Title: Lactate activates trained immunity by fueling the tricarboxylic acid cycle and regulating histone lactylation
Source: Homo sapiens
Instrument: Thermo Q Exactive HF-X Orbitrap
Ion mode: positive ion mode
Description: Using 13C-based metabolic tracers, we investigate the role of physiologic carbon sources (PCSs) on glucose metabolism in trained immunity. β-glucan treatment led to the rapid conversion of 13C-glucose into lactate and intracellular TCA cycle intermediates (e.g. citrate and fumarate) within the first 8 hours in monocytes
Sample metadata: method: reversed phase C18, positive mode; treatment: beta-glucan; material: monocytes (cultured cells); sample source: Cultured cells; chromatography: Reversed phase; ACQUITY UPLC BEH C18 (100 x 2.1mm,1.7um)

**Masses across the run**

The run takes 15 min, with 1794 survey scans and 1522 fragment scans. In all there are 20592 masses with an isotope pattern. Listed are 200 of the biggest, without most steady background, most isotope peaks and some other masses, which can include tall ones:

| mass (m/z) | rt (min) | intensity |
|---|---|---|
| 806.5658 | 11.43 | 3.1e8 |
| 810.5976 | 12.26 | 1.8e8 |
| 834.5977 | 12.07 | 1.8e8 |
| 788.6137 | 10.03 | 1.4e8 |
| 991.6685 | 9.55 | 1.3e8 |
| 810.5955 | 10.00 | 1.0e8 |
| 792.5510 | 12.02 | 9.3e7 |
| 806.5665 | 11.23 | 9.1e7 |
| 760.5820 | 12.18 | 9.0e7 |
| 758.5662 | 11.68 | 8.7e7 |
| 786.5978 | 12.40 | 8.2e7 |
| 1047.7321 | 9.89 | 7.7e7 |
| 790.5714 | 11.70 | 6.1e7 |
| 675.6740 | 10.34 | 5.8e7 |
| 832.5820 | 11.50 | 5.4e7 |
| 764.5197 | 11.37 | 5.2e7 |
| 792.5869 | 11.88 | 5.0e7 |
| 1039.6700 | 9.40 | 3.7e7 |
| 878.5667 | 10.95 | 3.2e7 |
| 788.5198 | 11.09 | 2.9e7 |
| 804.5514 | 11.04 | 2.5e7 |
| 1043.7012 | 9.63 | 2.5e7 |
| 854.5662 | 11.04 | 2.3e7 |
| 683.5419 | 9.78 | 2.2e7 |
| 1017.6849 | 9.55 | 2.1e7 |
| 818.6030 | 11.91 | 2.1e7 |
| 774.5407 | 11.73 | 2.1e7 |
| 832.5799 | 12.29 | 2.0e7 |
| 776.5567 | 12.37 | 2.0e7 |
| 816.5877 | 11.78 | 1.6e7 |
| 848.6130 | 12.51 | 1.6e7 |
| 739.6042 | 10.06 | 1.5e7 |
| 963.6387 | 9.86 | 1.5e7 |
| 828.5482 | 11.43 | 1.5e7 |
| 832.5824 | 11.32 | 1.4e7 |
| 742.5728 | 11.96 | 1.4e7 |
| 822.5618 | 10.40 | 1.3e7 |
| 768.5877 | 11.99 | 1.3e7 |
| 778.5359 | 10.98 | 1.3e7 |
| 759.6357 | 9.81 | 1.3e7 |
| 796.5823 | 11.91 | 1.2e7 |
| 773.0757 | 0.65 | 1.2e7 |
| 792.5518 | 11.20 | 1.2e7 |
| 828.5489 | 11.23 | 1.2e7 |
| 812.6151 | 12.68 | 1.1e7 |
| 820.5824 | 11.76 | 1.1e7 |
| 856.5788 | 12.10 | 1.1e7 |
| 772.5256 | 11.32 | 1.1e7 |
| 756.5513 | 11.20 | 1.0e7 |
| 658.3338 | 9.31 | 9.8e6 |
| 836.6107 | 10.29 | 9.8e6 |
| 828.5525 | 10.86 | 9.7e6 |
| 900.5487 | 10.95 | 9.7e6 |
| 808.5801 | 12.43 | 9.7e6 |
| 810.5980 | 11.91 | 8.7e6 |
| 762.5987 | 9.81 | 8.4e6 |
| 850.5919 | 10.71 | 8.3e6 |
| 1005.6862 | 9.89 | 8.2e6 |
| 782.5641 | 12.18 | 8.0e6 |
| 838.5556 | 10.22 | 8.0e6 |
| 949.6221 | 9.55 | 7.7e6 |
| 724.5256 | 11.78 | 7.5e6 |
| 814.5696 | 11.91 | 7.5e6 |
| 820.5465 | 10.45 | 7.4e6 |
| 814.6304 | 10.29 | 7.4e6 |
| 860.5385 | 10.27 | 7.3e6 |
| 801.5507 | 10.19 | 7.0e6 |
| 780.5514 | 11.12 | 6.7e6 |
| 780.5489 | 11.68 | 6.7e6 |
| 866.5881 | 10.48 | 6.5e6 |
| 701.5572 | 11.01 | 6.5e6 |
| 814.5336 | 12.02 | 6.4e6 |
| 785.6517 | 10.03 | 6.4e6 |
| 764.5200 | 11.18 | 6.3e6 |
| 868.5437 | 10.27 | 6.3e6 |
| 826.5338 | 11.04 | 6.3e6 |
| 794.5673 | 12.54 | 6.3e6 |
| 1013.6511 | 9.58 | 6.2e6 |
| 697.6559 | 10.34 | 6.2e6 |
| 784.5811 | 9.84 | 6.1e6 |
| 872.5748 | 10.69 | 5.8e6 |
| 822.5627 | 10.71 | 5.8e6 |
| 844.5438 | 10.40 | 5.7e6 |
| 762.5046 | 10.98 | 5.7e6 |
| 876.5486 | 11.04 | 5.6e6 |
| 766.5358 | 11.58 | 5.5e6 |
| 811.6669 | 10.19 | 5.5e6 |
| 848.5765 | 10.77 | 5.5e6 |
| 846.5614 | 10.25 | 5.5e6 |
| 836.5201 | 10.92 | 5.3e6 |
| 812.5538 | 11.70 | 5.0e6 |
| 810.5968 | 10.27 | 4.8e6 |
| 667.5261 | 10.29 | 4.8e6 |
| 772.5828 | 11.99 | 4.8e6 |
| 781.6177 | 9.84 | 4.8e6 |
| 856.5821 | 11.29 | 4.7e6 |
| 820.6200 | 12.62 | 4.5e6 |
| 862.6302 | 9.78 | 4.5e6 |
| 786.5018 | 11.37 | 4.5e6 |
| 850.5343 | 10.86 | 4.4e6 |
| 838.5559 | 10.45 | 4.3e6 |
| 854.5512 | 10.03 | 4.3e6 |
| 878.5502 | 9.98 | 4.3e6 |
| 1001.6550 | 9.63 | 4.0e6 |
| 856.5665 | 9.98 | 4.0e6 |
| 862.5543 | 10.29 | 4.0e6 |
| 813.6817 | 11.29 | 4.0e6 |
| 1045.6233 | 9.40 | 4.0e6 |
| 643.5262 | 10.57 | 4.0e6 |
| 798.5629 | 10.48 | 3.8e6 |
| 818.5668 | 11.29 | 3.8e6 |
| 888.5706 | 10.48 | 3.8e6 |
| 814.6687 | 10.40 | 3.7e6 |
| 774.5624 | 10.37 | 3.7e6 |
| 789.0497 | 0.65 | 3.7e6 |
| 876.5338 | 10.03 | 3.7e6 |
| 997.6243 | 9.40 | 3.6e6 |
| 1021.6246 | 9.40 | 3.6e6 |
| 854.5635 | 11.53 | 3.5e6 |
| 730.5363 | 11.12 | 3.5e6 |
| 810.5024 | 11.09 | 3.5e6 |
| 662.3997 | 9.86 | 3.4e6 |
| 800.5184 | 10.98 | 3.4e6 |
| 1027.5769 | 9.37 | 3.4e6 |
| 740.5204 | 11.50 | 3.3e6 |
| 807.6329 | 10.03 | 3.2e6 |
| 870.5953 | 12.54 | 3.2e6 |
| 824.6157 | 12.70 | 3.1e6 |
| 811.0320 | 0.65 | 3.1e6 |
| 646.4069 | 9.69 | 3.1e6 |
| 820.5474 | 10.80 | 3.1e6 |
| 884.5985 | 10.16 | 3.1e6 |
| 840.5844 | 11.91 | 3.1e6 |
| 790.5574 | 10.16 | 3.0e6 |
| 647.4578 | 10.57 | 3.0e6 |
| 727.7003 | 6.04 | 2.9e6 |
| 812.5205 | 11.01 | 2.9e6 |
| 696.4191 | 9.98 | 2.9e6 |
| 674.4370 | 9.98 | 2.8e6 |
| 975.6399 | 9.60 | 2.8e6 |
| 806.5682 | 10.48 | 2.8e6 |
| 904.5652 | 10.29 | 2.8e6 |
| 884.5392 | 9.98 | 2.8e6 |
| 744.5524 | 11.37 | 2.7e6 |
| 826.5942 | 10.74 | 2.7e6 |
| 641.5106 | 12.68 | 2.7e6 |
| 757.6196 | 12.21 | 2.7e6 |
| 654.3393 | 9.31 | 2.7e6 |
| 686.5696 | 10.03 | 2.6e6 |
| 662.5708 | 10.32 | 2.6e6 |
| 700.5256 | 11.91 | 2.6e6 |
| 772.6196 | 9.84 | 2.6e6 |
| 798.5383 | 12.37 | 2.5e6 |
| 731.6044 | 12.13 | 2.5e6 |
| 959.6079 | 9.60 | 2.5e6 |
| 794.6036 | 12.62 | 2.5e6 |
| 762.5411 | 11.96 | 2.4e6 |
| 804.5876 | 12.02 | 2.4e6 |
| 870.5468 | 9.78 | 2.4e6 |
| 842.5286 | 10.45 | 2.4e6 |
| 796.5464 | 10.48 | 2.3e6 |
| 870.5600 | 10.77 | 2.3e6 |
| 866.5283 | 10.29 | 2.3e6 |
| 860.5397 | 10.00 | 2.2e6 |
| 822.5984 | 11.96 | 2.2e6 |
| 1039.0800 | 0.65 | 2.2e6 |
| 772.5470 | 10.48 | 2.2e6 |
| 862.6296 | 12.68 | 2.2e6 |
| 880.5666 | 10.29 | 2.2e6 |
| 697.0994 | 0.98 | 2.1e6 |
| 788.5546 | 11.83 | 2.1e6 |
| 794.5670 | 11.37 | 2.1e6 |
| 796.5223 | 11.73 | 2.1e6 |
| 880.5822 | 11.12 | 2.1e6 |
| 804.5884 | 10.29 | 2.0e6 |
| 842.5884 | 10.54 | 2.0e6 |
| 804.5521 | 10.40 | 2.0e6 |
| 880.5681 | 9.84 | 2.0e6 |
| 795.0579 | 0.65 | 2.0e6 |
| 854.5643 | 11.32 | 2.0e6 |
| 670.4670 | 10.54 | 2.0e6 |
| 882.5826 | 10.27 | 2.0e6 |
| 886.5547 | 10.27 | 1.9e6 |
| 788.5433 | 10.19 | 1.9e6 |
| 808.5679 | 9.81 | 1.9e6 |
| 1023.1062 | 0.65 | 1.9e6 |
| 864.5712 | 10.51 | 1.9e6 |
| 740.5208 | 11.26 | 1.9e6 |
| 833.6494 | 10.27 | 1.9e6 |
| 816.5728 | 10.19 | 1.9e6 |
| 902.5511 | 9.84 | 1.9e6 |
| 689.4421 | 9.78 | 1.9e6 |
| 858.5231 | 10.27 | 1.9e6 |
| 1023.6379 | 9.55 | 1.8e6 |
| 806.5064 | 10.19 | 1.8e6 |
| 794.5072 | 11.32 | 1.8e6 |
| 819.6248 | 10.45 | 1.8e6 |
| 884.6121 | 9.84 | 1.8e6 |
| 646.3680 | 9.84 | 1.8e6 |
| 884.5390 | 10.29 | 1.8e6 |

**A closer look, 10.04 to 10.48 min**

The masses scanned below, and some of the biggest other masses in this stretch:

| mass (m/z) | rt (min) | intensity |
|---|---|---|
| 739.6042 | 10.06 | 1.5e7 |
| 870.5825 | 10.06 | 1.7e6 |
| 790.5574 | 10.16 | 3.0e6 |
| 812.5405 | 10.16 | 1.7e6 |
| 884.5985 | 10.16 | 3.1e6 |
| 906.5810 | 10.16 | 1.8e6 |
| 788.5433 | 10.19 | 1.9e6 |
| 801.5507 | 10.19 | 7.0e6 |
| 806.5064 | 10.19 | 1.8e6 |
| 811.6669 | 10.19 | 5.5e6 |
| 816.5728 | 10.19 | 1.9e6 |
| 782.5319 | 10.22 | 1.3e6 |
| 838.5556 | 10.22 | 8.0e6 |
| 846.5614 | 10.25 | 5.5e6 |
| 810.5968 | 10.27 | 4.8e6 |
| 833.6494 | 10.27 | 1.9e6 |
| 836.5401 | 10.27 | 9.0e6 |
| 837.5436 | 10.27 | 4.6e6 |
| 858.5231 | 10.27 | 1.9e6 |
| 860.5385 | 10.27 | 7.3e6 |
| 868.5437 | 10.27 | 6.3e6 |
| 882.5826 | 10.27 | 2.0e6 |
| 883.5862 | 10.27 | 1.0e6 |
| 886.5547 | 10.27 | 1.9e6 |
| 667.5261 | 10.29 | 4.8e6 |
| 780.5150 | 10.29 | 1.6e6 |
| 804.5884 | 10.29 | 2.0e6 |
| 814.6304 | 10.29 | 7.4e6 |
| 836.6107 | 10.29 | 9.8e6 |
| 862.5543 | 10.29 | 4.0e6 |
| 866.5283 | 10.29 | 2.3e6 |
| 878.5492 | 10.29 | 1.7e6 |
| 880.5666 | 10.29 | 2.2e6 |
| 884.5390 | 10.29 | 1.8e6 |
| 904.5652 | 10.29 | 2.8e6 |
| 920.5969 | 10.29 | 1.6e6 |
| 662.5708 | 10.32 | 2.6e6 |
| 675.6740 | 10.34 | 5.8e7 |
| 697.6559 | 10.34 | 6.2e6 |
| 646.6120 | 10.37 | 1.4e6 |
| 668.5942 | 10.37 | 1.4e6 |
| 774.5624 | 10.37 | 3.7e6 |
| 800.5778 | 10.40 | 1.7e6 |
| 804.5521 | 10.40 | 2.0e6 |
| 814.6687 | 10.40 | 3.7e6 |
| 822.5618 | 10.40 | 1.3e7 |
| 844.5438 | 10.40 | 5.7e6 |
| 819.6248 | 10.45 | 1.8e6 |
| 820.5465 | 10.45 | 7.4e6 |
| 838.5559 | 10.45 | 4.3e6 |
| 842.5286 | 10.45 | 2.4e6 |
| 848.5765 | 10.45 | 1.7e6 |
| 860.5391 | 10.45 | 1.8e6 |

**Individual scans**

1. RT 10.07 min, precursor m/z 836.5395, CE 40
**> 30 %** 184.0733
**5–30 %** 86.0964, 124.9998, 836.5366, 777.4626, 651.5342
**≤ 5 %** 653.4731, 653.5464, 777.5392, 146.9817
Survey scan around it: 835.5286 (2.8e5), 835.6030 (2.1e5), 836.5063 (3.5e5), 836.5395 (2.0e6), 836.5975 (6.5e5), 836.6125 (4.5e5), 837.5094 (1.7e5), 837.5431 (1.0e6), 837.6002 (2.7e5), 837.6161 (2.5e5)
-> C46H79NO10P+; most likely C46H78NO10P as [M+H]+. No structure assigned. Confidence 0.91. Class: Glycerophospholipids. A better scan would help confirm this.
Peak formulas, by exact mass: 86.0964 C5H12N+ | 653.4731 C34H70O9P+ | 836.5366 C46H79NO10P+ precursor

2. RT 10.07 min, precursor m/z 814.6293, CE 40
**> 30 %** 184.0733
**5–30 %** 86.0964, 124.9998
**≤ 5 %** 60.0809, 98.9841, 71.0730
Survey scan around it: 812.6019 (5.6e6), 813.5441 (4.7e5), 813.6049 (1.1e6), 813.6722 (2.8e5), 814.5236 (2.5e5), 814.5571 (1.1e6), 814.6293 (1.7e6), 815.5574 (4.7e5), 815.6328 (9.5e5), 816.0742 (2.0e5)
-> phosphatidylcholine; PC 38:2; C46H88NO8P; [M+H]+. Only the total of carbons and double bonds is known.
Peak formulas, by exact mass: 86.0964 C5H12N+

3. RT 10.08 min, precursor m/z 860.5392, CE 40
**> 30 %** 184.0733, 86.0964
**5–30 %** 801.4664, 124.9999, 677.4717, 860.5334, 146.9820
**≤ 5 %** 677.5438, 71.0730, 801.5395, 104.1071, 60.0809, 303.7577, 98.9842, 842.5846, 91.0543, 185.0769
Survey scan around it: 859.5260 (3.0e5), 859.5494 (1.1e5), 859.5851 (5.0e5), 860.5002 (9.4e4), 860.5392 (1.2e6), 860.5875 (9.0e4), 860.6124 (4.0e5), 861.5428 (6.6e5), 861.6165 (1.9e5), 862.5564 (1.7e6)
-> Losses from the precursor: C3H9N to 801.4664. By mass alone: 86.0964 C5H12N+.

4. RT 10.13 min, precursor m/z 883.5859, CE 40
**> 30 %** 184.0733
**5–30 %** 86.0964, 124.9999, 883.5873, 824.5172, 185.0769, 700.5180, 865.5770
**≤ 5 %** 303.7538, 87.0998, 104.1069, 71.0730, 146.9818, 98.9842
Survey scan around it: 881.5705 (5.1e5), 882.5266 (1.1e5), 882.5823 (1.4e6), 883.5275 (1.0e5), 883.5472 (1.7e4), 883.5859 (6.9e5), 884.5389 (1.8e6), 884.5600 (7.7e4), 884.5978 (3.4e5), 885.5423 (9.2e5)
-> Losses from the precursor: C3H9N to 824.5172. By mass alone: 86.0964 C5H12N+.

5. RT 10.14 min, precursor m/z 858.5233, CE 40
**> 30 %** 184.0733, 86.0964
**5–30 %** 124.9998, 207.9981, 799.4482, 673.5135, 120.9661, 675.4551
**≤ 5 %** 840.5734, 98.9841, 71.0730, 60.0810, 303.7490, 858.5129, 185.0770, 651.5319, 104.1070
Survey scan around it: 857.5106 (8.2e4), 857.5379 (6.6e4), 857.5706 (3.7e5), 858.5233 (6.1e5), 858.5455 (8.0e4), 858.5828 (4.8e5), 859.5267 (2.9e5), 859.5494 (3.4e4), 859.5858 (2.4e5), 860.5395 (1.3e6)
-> Comes out with scan 1, and the two masses fit one molecule, C46H78NO10P, as [M+H]+ there and [M+Na]+ here. That would make the ion C46H78NNaO10P+.
Peak formulas, by exact mass: 86.0964 C5H12N+ | 207.9981 C3H8NNaO6P+ | 799.4482 C43H69NaO10P+ loss of C3H9N

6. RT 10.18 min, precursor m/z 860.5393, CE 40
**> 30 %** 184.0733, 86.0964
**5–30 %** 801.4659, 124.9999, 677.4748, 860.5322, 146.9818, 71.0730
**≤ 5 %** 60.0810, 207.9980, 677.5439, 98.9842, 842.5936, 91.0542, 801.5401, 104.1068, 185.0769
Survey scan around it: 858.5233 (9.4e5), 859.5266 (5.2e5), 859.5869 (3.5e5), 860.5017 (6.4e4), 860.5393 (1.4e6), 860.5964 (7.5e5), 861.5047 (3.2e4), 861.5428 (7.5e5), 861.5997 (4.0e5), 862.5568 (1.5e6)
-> Losses from the precursor: C3H9N to 801.4659. By mass alone: 86.0964 C5H12N+.

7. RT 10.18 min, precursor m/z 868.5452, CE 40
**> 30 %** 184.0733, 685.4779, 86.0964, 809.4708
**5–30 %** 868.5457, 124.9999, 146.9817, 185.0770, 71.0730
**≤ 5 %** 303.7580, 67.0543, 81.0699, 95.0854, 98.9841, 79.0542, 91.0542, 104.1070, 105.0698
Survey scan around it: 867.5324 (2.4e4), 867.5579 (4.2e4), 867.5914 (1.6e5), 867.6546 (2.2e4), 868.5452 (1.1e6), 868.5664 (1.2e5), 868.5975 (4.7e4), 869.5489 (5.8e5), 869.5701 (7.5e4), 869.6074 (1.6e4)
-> Losses from the precursor: C3H9N to 809.4708. By mass alone: 86.0964 C5H12N+.

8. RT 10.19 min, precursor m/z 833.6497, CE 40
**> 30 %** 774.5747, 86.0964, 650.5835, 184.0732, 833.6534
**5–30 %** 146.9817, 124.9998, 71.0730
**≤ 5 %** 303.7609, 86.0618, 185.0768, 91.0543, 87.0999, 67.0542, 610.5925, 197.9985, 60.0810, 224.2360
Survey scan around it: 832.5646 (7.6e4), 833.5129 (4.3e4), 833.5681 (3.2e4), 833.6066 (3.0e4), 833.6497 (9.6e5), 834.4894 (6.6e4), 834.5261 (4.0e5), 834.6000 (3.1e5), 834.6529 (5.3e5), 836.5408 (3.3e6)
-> C47H91N2NaO6P+; most likely C47H91N2O6P as [M+Na]+. No structure assigned. Confidence 0.95. Class: Sphingolipids.
Peak formulas, by exact mass: 86.0964 C5H12N+ | 146.9817 C2H5NaO4P+ | 774.5747 C44H82NNaO6P+ loss of C3H9N | 833.6534 C47H91N2NaO6P+ precursor

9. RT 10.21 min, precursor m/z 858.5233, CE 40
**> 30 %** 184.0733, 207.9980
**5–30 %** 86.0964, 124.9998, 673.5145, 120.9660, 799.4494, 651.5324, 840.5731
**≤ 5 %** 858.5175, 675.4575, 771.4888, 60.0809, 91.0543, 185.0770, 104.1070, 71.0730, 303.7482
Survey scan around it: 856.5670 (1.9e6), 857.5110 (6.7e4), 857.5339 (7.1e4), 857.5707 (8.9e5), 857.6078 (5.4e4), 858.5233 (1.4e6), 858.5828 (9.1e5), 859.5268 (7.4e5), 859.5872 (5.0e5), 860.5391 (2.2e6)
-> Comes out with scan 1, and together they fit one molecule, C46H78NO10P, as [M+H]+ there and [M+Na]+ here. So this ion is probably C46H78NNaO10P+.
Peak formulas, by exact mass: 86.0964 C5H12N+ | 207.9980 C3H8NNaO6P+ | 799.4494 C43H69NaO10P+ loss of C3H9N | 858.5175 C46H78NNaO10P+ precursor

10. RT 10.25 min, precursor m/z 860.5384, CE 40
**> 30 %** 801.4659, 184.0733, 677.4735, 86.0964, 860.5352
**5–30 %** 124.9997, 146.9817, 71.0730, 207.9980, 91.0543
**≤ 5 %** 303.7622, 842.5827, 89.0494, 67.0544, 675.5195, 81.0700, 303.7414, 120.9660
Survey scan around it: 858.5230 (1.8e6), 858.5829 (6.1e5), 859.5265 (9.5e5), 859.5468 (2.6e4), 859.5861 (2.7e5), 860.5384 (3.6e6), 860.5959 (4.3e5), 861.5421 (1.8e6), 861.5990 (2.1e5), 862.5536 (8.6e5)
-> Losses from the precursor: C3H9N to 801.4659. By mass alone: 91.0543 C7H7+, 86.0964 C5H12N+.

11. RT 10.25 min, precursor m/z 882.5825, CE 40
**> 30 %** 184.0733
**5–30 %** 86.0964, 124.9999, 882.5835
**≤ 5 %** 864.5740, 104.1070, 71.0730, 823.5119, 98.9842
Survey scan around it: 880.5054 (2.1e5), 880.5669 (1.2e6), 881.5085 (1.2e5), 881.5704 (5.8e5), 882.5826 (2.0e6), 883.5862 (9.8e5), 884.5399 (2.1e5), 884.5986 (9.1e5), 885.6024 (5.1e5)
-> C48H85NO11P+; most likely C48H84NO11P as [M+H]+. No structure assigned. This ion alone may not settle the call. Confidence 0.71.
Peak formulas, by exact mass: 86.0964 C5H12N+ | 864.5740 C48H83NO10P+ loss of H2O | 882.5835 C48H85NO11P+ precursor

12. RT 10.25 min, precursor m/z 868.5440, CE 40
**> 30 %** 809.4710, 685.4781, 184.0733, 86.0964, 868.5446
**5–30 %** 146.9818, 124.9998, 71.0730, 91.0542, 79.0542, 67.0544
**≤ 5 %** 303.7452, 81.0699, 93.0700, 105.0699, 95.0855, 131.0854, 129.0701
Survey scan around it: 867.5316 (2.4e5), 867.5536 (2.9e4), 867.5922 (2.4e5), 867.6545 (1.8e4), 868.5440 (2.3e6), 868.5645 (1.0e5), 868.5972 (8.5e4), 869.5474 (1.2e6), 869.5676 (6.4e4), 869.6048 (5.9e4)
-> Losses from the precursor: C3H9N to 809.4710. By mass alone: 91.0542 C7H7+, 86.0964 C5H12N+, 79.0542 C6H7+, 67.0544 C5H7+.

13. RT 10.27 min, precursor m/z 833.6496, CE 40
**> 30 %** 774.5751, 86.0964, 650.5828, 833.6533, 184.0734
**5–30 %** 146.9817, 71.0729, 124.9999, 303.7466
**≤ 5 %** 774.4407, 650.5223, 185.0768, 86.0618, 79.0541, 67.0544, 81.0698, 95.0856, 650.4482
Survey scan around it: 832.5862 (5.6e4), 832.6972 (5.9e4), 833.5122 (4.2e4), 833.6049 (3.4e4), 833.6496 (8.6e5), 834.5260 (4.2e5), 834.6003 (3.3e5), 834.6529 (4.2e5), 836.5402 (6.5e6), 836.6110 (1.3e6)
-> C47H91N2NaO6P+; most likely C47H91N2O6P as [M+Na]+. No structure assigned. Confidence 0.95. Class: Sphingolipids.
Peak formulas, by exact mass: 86.0964 C5H12N+ | 146.9817 C2H5NaO4P+ | 774.5751 C44H82NNaO6P+ loss of C3H9N | 833.6533 C47H91N2NaO6P+ precursor

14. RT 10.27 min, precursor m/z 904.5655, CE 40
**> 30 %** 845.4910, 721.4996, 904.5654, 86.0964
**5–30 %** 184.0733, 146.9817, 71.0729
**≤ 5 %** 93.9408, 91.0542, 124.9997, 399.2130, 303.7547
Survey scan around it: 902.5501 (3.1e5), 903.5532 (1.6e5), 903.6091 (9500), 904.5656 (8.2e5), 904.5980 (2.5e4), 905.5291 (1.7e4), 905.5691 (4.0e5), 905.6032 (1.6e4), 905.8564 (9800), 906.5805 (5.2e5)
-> Appears at about the same time as scan 11, and the two masses fit one molecule, C48H84NO11P, as [M+H]+ there and [M+Na]+ here. Tentatively CCCCCC=CCC=CCC=CCC(O)C(O)CCCC(=O)OC(COC(=O)CCCCCCCCc1oc(CCCCC)c(C)c1C)COP(=O)([O-])OCC[N+](C)(C)C or a related isomer (C48H84NO11P, [M+Na]+). Confidence 0.50.
Peak formulas, by exact mass: 86.0964 C5H12N+ | 146.9817 C2H5NaO4P+ | 845.4910 C45H75NaO11P+ loss of C3H9N | 904.5654 C48H84NNaO11P+ precursor

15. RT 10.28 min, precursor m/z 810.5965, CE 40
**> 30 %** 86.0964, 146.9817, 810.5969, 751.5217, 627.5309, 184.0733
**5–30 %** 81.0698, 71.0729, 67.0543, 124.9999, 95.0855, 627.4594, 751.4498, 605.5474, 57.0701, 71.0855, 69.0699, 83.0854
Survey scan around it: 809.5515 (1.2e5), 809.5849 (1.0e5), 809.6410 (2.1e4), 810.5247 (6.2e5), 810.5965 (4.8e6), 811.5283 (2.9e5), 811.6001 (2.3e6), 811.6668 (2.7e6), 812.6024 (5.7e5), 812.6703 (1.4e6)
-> Probably PC 36:1, C44H86NO8P, as [M+Na]+. This ion alone may not settle the call. Confidence 0.89.
Peak formulas, by exact mass: 57.0701 C4H9+ | 67.0543 C5H7+ | 69.0699 C5H9+ | 71.0855 C5H11+ | 81.0698 C6H9+ | 83.0854 C6H11+ | 86.0964 C5H12N+ | 95.0855 C7H11+ | 146.9817 C2H5NaO4P+ | 627.5309 C39H72NaO4+ | 751.5217 C41H77NaO8P+ loss of C3H9N | 810.5969 C44H86NNaO8P+ precursor

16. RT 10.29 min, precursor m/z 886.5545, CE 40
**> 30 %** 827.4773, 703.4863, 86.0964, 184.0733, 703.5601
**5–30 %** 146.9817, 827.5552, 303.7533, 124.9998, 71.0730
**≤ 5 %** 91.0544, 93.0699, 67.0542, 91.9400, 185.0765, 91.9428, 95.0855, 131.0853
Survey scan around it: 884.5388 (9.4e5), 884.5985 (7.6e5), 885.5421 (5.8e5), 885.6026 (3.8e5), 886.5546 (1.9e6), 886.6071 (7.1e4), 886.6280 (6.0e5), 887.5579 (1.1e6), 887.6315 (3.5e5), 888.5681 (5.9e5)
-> Best ion formula, uncertain: C48H82NNaO10P+. This ion alone may not settle the call. Confidence 0.74.
Peak formulas, by exact mass: 86.0964 C5H12N+ | 91.0544 C7H7+ | 93.0699 C7H9+ | 146.9817 C2H5NaO4P+ | 827.5552 C47H81NaO8P+ loss of CHNO2

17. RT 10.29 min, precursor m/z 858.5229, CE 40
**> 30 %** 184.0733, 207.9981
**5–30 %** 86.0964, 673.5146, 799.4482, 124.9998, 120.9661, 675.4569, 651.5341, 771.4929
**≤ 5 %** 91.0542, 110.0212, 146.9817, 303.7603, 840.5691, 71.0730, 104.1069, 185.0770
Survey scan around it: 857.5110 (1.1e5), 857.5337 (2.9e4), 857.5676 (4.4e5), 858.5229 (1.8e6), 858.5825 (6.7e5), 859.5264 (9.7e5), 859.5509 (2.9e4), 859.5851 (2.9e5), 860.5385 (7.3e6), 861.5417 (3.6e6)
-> This mass peaks at the same time as that of scan 1, and together they fit one molecule, C46H78NO10P, as [M+H]+ there and [M+Na]+ here. That would make the ion C46H78NNaO10P+.
Peak formulas, by exact mass: 86.0964 C5H12N+ | 91.0542 C7H7+ | 207.9981 C3H8NNaO6P+ | 799.4482 C43H69NaO10P+ loss of C3H9N

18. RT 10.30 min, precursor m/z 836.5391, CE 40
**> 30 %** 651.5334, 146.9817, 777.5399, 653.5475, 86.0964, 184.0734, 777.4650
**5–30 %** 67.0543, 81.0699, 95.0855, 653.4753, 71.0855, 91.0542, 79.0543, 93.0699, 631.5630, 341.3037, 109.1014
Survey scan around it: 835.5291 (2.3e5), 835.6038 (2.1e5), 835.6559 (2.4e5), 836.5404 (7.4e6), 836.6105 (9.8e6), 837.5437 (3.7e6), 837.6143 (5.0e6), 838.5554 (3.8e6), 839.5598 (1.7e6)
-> Probably PS 40:6, C46H78NO10P, as [M+H]+. This ion alone may not settle the call. Confidence 0.86. The spectrum may be mixed.
Peak formulas, by exact mass: 67.0543 C5H7+ | 71.0855 C5H11+ | 79.0543 C6H7+ | 81.0699 C6H9+ | 86.0964 C5H12N+ | 91.0542 C7H7+ | 93.0699 C7H9+ | 95.0855 C7H11+ | 109.1014 C8H13+ | 341.3037 C21H41O3+ | 631.5630 C41H75O4+ | 653.5475 C43H73O4+ | 777.5399 C45H78O8P+ loss of CHNO2

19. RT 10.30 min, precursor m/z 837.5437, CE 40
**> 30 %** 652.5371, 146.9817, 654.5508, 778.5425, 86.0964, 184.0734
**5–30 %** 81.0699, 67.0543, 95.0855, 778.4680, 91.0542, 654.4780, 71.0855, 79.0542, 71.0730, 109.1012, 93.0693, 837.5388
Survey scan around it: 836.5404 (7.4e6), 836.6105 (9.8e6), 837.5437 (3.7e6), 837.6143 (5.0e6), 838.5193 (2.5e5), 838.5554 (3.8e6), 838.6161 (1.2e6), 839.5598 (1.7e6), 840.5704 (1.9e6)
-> Composition C46H79NO10P+; not identified further. Confidence 0.96. Class: Glycerophospholipids. What was isolated is the M+1 isotope of that ion. The spectrum may be mixed.

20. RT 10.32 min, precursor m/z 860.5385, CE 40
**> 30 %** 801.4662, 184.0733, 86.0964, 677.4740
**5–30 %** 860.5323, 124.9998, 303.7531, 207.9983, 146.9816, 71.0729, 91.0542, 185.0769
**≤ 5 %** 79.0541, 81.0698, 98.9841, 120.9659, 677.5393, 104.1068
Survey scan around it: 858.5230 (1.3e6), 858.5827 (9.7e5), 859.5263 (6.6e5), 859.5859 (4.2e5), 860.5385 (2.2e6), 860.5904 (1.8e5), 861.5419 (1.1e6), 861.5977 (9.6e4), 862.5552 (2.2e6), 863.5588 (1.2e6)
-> Losses from the precursor: C3H9N to 801.4662. By mass alone: 91.0542 C7H7+, 86.0964 C5H12N+.

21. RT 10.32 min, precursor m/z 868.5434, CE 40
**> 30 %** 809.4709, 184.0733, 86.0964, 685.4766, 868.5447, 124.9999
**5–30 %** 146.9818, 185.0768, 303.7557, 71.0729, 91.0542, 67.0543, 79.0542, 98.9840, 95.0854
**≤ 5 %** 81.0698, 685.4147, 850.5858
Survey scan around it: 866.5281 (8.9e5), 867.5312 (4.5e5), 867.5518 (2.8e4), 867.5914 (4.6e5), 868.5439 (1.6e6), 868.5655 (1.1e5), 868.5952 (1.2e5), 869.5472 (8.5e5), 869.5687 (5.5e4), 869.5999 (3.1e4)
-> Losses from the precursor: C3H9N to 809.4709. By mass alone: 95.0854 C7H11+, 91.0542 C7H7+, 86.0964 C5H12N+, 79.0542 C6H7+, 67.0543 C5H7+.

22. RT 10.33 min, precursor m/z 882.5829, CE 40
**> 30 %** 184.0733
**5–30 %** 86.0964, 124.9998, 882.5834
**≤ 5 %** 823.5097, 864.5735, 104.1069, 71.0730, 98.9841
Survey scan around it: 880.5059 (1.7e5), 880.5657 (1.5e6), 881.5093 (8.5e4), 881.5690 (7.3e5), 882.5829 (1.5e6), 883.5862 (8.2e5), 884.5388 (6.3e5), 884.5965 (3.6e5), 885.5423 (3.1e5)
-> Appears at about the same time as scan 14, and together they fit one molecule, C48H84NO11P, as [M+Na]+ there and [M+H]+ here. That would make the ion C48H85NO11P+.
Peak formulas, by exact mass: 86.0964 C5H12N+ | 823.5097 C45H76O11P+ loss of C3H9N | 882.5834 C48H85NO11P+ precursor

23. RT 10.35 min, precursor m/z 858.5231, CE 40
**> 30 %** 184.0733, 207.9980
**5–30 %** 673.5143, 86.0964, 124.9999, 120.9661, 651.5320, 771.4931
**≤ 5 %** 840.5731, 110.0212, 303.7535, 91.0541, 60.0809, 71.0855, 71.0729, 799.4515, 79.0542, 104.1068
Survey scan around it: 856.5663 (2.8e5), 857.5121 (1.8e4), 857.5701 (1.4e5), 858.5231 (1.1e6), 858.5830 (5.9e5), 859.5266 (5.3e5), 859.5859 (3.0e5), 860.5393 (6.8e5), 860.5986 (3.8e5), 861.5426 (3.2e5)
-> Elutes with scan 18, and the two masses fit one molecule, C46H78NO10P, as [M+H]+ there and [M+Na]+ here. That would make the ion C46H78NNaO10P+.
Peak formulas, by exact mass: 86.0964 C5H12N+ | 207.9980 C3H8NNaO6P+

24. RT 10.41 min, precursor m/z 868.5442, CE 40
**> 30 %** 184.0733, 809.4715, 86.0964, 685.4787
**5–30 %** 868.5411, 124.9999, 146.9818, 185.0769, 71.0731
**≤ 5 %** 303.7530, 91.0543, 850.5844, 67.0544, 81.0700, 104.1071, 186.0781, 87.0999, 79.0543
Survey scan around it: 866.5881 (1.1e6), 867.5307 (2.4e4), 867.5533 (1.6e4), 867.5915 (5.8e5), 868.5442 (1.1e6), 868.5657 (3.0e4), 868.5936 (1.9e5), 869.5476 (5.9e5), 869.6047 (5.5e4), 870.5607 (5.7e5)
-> Losses from the precursor: C3H9N to 809.4715. By mass alone: 86.0964 C5H12N+.

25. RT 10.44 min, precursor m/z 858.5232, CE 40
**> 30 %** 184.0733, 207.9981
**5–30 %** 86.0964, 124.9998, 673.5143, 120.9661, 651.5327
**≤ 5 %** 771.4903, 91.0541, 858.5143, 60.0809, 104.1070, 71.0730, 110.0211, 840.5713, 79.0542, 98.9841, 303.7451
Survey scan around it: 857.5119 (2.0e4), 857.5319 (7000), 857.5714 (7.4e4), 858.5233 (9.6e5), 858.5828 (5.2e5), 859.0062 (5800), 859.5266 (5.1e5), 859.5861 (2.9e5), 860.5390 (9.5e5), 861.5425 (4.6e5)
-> Elutes with scan 18, and the two masses fit one molecule, C46H78NO10P, as [M+H]+ there and [M+Na]+ here. The ion is then C46H78NNaO10P+.
Peak formulas, by exact mass: 86.0964 C5H12N+ | 207.9981 C3H8NNaO6P+ | 771.4903 C43H73NaO8P+ loss of C3H5NO2

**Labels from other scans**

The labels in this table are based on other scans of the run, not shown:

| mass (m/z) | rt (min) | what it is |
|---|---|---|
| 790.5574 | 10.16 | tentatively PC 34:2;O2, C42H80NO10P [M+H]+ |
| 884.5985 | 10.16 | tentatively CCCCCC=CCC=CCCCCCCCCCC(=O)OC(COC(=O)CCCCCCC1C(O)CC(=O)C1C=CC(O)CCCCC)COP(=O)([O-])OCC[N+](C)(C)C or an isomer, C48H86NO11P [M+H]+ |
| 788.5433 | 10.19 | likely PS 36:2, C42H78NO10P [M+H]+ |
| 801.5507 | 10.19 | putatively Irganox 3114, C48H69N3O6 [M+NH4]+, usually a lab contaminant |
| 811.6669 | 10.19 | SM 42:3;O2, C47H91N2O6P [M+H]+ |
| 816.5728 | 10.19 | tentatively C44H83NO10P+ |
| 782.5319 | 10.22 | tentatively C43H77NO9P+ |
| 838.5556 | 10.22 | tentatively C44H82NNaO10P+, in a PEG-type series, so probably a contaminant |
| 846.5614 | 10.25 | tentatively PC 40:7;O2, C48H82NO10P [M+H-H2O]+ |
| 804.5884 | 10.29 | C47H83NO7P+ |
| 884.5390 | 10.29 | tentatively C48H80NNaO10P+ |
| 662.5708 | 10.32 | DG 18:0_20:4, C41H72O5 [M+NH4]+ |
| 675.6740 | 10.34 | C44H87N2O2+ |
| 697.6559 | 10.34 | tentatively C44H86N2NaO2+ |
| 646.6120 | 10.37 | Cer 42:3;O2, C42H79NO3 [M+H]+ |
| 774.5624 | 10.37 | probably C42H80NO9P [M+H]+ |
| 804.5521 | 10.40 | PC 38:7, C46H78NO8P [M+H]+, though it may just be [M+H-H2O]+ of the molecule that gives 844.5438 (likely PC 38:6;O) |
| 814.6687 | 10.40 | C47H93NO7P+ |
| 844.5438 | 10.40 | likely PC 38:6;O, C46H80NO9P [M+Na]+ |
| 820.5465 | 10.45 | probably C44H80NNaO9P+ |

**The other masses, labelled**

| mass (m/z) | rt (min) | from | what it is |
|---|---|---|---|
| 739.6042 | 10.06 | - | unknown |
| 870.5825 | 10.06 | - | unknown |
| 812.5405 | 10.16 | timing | probably [M+Na]+ of the molecule that gives 790.5574 (tentatively PC 34:2;O2) |
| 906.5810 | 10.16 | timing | probably [M+Na]+ of the molecule that gives 884.5985 (C48H86NO11P) |
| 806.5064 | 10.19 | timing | probably [M+Na]+ of the molecule that gives 801.5507 (putatively Irganox 3114), usually a lab contaminant |
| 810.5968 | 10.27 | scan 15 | likely PC 36:1, C44H86NO8P [M+Na]+ |
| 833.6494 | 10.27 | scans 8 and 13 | probably C47H91N2O6P [M+Na]+ |
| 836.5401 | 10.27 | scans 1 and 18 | likely PS 40:6, C46H78NO10P [M+H]+ (the spectrum may be mixed) |
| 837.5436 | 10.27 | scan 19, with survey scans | probably an isotope peak of 836.5401 |
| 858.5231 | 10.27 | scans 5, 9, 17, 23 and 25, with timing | probably [M+Na]+ of the molecule that gives 836.5401 (likely PS 40:6) |
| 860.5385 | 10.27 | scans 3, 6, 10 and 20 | unknown |
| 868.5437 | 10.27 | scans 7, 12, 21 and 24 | unknown |
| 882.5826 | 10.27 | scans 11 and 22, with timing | probably [M+H]+ of the molecule that gives 904.5652 (C48H84NO11P) |
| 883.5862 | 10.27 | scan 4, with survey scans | probably an isotope peak of 882.5826 |
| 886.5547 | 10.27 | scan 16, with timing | probably [M+Na]+ of the molecule that gives 846.5614 (tentatively PC 40:7;O2) |
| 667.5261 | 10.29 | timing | probably [M+Na]+ of the molecule that gives 662.5708 (DG 18:0_20:4) |
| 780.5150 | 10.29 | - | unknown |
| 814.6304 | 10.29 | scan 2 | PC 38:2, C46H88NO8P [M+H]+ |
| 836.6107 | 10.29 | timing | probably [M+Na]+ of the molecule that gives 814.6304 (PC 38:2) |
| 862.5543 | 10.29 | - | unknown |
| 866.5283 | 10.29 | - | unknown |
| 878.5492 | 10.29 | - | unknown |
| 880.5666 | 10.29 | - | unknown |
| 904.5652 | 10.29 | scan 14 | tentatively CCCCCC=CCC=CCC=CCC(O)C(O)CCCC(=O)OC(COC(=O)CCCCCCCCc1oc(CCCCC)c(C)c1C)COP(=O)([O-])OCC[N+](C)(C)C or an isomer, C48H84NO11P [M+Na]+ |
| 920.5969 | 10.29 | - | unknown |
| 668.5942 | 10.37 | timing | probably [M+Na]+ of the molecule that gives 646.6120 (Cer 42:3;O2) |
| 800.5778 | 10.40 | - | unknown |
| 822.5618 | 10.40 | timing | probably [M+H]+ of the molecule that gives 844.5438 (likely PC 38:6;O) |
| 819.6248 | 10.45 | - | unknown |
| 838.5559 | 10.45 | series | probably a PEG-type polymer or detergent, in a series 44.026 Da apart in neutral mass |
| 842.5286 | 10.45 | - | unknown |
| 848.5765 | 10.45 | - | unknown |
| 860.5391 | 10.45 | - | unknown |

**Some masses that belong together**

- At 10.16 min, 2 masses probably come from one molecule, tentatively CCCCCC=CCC=CCCCCCCCCCC(=O)OC(COC(=O)CCCCCCC1C(O)CC(=O)C1C=CC(O)CCCCC)COP(=O)([O-])OCC[N+](C)(C)C or an isomer (C48H86NO11P): 884.5985 [M+H]+ and 906.5810 [M+Na]+.
- At 10.16 min, 2 masses probably come from one molecule, tentatively PC 34:2;O2 (C42H80NO10P): 790.5574 [M+H]+ and 812.5405 [M+Na]+.
- At 10.19 min, 2 masses probably come from one molecule, putatively Irganox 3114 (C48H69N3O6), usually a lab contaminant: 801.5507 [M+NH4]+ and 806.5064 [M+Na]+.
- At 10.25 min, 2 masses probably come from one molecule, tentatively PC 40:7;O2 (C48H82NO10P): 846.5614 [M+H-H2O]+ and 886.5547 [M+Na]+.
- At 10.27 min, 2 masses probably come from one molecule, likely PS 40:6 (C46H78NO10P): 836.5401 [M+H]+ and 858.5231 [M+Na]+.
- At 10.29 min, 2 masses probably come from one molecule, PC 38:2 (C46H88NO8P): 814.6304 [M+H]+ and 836.6107 [M+Na]+.
- At 10.29 min, 2 masses probably come from one molecule, tentatively CCCCCC=CCC=CCC=CCC(O)C(O)CCCC(=O)OC(COC(=O)CCCCCCCCc1oc(CCCCC)c(C)c1C)COP(=O)([O-])OCC[N+](C)(C)C or an isomer (C48H84NO11P): 904.5652 [M+Na]+ and 882.5826 [M+H]+.
- At 10.32 min, 2 masses probably come from one molecule, DG 18:0_20:4 (C41H72O5): 662.5708 [M+NH4]+ and 667.5261 [M+Na]+.
- At 10.37 min, 2 masses probably come from one molecule, Cer 42:3;O2 (C42H79NO3): 646.6120 [M+H]+ and 668.5942 [M+Na]+.
- At 10.40 min, 2 masses probably come from one molecule, likely PC 38:6;O (C46H80NO9P): 844.5438 [M+Na]+ and 822.5618 [M+H]+.